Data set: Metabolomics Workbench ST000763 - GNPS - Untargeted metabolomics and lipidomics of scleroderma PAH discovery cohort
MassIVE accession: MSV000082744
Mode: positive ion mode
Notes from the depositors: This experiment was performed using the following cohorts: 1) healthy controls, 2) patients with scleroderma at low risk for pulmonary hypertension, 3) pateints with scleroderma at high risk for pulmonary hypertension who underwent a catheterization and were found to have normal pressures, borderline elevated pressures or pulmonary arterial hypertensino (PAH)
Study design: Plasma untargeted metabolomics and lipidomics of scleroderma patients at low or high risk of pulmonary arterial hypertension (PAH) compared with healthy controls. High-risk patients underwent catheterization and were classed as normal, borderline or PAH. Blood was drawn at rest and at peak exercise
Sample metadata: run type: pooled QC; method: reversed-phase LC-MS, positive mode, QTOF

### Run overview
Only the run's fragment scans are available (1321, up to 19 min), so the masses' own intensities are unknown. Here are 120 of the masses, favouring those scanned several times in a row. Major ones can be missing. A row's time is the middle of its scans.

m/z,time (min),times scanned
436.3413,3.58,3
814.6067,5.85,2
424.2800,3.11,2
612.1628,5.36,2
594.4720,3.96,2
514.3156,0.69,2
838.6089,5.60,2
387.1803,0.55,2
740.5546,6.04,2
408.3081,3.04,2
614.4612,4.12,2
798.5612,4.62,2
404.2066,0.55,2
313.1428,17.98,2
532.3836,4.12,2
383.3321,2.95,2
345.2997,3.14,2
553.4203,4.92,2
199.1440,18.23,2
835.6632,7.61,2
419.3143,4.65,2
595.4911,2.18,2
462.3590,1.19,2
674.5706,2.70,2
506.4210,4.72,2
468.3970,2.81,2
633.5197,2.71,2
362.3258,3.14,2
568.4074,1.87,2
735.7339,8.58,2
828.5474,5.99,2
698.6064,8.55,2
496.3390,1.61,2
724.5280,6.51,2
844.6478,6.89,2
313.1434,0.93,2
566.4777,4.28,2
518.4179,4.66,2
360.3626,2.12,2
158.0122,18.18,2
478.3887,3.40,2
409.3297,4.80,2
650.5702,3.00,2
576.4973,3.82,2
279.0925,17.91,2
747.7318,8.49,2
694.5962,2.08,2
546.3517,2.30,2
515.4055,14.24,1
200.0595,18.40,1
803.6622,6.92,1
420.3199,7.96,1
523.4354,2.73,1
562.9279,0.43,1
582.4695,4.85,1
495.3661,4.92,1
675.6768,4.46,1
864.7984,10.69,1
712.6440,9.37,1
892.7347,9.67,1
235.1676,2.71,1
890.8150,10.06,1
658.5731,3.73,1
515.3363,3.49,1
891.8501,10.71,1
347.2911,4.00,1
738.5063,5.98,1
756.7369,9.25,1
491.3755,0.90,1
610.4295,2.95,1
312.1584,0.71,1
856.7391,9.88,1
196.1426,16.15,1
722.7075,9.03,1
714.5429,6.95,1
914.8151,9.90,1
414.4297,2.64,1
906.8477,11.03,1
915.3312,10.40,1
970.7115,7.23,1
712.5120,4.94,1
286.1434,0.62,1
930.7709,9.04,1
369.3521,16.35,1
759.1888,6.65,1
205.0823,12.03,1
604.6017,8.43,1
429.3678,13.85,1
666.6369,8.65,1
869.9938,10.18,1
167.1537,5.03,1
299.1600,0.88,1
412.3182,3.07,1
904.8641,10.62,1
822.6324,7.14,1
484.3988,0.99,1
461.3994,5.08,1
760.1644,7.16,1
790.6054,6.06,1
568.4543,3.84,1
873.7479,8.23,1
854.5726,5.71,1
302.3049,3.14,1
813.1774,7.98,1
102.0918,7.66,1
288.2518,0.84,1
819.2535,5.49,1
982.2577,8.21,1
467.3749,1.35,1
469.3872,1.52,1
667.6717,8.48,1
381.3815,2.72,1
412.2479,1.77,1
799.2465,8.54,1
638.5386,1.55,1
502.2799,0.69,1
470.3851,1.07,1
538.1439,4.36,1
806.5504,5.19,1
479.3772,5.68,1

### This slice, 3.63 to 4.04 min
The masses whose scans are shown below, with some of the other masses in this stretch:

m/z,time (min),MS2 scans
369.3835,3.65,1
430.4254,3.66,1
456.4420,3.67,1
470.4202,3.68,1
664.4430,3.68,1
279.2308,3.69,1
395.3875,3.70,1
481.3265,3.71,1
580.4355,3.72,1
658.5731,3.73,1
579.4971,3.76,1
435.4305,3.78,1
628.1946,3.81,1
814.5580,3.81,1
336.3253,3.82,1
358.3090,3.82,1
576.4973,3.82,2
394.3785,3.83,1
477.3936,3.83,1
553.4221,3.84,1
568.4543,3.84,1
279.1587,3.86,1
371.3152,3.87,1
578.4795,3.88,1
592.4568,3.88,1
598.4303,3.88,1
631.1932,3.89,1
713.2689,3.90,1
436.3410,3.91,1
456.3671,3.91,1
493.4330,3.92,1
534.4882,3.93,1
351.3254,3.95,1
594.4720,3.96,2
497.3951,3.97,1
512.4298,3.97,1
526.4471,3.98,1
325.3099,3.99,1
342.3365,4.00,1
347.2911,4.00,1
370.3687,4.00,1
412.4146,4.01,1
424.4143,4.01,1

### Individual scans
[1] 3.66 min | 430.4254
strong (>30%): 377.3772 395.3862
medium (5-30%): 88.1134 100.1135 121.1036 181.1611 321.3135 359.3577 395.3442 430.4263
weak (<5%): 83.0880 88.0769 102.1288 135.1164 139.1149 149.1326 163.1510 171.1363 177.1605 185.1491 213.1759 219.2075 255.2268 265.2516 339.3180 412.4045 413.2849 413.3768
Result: The ion is C26H56NO3+. This scan alone may not settle the call.

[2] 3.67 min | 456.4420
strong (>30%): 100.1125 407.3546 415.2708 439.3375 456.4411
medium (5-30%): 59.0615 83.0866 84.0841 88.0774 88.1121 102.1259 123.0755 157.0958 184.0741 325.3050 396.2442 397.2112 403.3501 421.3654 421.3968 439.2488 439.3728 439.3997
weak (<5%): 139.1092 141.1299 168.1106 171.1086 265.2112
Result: Ion formula probably C28H58NO3+. This scan alone may not settle the call.

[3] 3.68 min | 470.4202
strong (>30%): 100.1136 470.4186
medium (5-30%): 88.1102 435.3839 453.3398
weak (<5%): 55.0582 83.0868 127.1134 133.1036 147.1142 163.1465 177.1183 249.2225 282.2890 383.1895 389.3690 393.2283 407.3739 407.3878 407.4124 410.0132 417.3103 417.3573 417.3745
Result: The ion is C28H56NO4+. This scan alone may not settle the call.

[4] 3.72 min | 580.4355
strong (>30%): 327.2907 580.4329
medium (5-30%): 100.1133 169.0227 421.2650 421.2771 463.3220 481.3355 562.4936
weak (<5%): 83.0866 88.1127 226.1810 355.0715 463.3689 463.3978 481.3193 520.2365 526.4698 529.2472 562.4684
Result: Probably PE O-25:0, C30H62NO7P, as [M+H]+.

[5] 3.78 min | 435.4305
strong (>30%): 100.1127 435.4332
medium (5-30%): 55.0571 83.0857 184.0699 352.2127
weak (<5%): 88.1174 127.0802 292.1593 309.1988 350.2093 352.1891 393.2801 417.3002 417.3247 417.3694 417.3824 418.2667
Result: Ion formula probably C28H55N2O+. This scan alone may not settle the call.
Fragment ions:
  m/z 83.0857 C6H11+
  m/z 100.1127 C6H14N+
  m/z 435.4332 C28H55N2O+ precursor

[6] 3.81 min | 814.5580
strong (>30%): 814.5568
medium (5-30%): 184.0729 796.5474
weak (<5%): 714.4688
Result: Ion C44H81NO10P+, likely [M+H]+ of C44H80NO10P; structure open. Class: Glycerophospholipids.
Fragment ions:
  m/z 184.0729 C5H15NO4P+
  m/z 714.4688 C38H69NO9P+
  m/z 796.5474 C44H79NO9P+ loss of H2O
  m/z 814.5568 C44H81NO10P+ precursor

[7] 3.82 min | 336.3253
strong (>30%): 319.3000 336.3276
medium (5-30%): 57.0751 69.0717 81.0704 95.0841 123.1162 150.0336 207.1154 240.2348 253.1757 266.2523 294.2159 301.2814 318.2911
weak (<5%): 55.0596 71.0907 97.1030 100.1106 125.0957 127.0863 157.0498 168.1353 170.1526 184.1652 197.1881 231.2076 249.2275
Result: Ion formula probably C22H42NO+.
Fragment ions:
  m/z 81.0704 C6H9+
  m/z 123.1162 C9H15+
  m/z 319.3000 C22H39O+ loss of NH3
  m/z 336.3276 C22H42NO+ precursor

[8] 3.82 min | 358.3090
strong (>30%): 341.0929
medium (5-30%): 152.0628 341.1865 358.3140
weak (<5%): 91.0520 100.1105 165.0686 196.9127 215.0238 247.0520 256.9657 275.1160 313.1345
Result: Ion formula probably C22H41NNaO+. Another ion of the same compound would help confirm this. Much of the strong signal is not assigned to this ion.

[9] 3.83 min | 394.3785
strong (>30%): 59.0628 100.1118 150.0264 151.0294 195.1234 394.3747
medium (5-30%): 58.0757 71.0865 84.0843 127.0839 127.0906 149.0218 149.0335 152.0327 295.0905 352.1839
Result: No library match. No confident formula. Fragments with one fitting formula: 100.1118 C6H14N+, 71.0865 C5H11+.

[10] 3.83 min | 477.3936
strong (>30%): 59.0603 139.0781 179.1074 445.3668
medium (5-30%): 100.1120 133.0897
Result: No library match. No confident formula. Fragments with one fitting formula: 100.1120 C6H14N+, 59.0603 C2H7N2+.

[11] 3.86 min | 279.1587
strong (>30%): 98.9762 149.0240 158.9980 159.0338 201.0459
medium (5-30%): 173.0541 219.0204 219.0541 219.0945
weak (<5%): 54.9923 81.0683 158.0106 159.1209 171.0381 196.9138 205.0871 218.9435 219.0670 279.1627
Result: Ion formula probably C16H23O4+. May be an in-source fragment. Much of the strong signal is not assigned to this ion.

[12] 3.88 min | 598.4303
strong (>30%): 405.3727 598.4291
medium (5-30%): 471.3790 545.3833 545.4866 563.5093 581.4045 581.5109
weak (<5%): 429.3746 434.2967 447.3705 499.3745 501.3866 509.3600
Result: Ion C33H60NO8+, likely [M+NH4]+ of C33H56O8; structure open.
Fragment ions:
  m/z 405.3727 C27H49O2+
  m/z 429.3746 C29H49O2+
  m/z 545.3833 C33H53O6+ loss of 2 H2O + NH3
  m/z 581.4045 C33H57O8+ loss of NH3
  m/z 598.4291 C33H60NO8+ precursor
Candidates for C33H56O8 [M+NH4]+, with the chance of each:
  CCCCCCCCCCCCCCCCCCCCCc1cc(O)cc(OC2OC(C(=O)O)C(O)C(O)C2O)c1 (in silico) 0.21
  none of these 0.79

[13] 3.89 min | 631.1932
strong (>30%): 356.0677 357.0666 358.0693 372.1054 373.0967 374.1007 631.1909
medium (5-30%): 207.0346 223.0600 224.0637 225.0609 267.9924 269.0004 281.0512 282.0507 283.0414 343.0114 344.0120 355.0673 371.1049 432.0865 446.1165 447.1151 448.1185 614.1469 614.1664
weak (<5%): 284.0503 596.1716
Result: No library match. Formula candidates: C21H35N4O18+ 0.24.

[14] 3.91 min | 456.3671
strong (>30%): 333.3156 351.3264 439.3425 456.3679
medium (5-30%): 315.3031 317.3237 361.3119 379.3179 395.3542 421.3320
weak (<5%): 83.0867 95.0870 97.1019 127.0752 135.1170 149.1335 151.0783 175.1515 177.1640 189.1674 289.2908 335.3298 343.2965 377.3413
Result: Ion C26H50NO5+, likely [M+NH4]+ of C26H46O5; structure open. Class: Fatty Acyls.
Fragment ions:
  m/z 127.0752 C7H11O2+
  m/z 333.3156 C23H41O+
  m/z 335.3298 C23H43O+
  m/z 351.3264 C23H43O2+
  m/z 361.3119 C24H41O2+
  m/z 377.3413 C25H45O2+ loss of CH5NO3
  m/z 395.3542 C25H47O3+ loss of CH3NO2
  m/z 421.3320 C26H45O4+ loss of H2O + NH3
  m/z 439.3425 C26H47O5+ loss of NH3
  m/z 456.3679 C26H50NO5+ precursor
Candidates for C26H46O5 [M+NH4]+, with the chance of each:
  CCCCCCCCCCCCCCCCCC=C1CC(CO)(COC(C)=O)OC1=O 0.46
  none of these 0.54

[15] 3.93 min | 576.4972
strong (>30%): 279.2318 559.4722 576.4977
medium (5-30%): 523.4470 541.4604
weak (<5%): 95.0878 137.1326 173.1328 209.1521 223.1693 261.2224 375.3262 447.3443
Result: Ion C36H66NO4+, likely [M+NH4]+ of C36H62O4; structure open. Class: Fatty Acyls.
Fragment ions:
  m/z 279.2318 C18H31O2+
  m/z 541.4604 C36H61O3+ loss of H2O + NH3
  m/z 559.4722 C36H63O4+ loss of NH3
  m/z 576.4977 C36H66NO4+ precursor

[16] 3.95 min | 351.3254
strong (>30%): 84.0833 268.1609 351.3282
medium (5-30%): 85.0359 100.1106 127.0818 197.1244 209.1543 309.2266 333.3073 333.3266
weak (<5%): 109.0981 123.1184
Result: Ion formula probably C23H43O2+. Another ion of the same compound would help confirm this.

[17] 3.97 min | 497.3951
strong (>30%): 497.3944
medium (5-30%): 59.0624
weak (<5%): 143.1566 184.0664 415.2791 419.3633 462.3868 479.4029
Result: The ion is C28H53N2O5+. Another ion of the same compound would help confirm this.

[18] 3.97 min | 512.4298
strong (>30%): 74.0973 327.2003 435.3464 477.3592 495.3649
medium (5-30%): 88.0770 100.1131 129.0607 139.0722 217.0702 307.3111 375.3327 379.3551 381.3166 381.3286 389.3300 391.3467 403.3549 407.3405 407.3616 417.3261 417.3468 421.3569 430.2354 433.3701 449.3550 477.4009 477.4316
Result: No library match. No confident formula. Fragments with one fitting formula: 100.1131 C6H14N+, 74.0973 C4H12N+.

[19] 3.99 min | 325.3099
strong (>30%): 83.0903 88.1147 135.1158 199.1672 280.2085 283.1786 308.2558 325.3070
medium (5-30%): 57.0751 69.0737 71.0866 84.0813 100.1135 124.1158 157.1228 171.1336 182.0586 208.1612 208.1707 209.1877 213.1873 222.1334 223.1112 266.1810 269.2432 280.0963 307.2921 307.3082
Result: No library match. No confident formula. Fragments with one fitting formula: 84.0813 C5H10N+, 71.0866 C5H11+. Possible markers: 84.0813 (lysine or pipecolate immonium).

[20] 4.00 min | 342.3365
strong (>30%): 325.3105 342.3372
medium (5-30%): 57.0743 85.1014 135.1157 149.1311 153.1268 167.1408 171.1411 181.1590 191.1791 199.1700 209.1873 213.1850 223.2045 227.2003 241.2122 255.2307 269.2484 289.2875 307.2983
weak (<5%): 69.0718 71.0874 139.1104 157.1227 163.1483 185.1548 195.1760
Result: The ion is C21H44NO2+. This scan alone may not settle the call.
Fragment ions:
  m/z 85.1014 C6H13+
  m/z 157.1227 C9H17O2+
  m/z 163.1483 C12H19+
  m/z 181.1590 C12H21O+
  m/z 185.1548 C11H21O2+
  m/z 199.1700 C12H23O2+
  m/z 213.1850 C13H25O2+
  m/z 227.2003 C14H27O2+
  m/z 269.2484 C17H33O2+ loss of C4H11N
  m/z 325.3105 C21H41O2+ loss of NH3
  m/z 342.3372 C21H44NO2+ precursor
Candidates for C21H40O2 [M+NH4]+, with the chance of each:
  10-[(1R,2S)-2-octylcyclopropyl]decanoic acid, CCCCCCCCC1CC1CCCCCCCCCC(=O)O 0.09
  none of these 0.91

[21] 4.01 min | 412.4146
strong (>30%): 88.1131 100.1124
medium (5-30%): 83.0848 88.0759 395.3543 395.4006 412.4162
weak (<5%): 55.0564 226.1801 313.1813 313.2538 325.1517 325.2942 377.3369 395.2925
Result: Ion C26H54NO2+, likely [M+H]+ of C26H53NO2; structure open.
Fragment ions:
  m/z 83.0848 C6H11+
  m/z 88.0759 C4H10NO+
  m/z 88.1131 C5H14N+
  m/z 100.1124 C6H14N+
  m/z 412.4162 C26H54NO2+ precursor
Candidates for C26H53NO2 [M+H]+, with the chance of each:
  CCCCCCCCCCCCCCCCCCCC(=O)NCCCCCCO (in silico) 0.18
  N-(1-hydroxyhexan-2-yl)icosanamide, CCCCCCCCCCCCCCCCCCCC(=O)NC(CO)CCCC 0.11
  none of these 0.71

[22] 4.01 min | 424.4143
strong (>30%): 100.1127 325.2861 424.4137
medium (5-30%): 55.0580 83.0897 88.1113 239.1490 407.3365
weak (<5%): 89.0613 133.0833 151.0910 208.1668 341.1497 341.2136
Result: Ion formula probably C27H54NO2+.
Fragment ions:
  m/z 100.1127 C6H14N+
  m/z 424.4137 C27H54NO2+ precursor

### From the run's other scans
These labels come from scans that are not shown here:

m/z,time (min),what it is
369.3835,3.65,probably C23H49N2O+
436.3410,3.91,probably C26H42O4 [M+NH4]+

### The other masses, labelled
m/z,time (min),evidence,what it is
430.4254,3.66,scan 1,probably C26H56NO3+
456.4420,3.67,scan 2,tentatively C28H58NO3+
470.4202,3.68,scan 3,probably C28H56NO4+
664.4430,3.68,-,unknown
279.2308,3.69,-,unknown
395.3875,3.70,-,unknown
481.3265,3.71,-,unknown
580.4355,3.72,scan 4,"likely PE O-25:0, C30H62NO7P [M+H]+"
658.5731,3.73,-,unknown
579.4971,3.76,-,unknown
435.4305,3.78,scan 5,tentatively C28H55N2O+
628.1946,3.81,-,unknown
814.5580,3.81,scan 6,probably C44H80NO10P [M+H]+
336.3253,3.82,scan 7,tentatively C22H42NO+
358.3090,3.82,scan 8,tentatively C22H41NNaO+ (the spectrum may be mixed)
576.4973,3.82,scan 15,probably C36H62O4 [M+NH4]+
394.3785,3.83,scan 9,unknown
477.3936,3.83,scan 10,unknown
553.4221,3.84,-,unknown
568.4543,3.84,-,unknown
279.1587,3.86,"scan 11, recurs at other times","tentatively C16H23O4+ (the spectrum may be mixed) (perhaps background, or a peak's tail)"
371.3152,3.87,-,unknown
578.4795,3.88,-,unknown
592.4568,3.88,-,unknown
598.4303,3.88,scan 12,probably C33H56O8 [M+NH4]+
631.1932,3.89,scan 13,unknown
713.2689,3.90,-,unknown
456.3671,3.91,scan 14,probably C26H46O5 [M+NH4]+
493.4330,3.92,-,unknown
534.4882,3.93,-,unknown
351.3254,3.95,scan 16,tentatively C23H43O2+
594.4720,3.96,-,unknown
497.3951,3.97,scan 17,probably C28H53N2O5+
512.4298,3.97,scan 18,unknown
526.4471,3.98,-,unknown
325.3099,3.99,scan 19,unknown
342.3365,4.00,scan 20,probably C21H44NO2+
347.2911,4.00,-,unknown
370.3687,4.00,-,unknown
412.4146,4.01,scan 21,probably C26H53NO2 [M+H]+
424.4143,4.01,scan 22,tentatively C27H54NO2+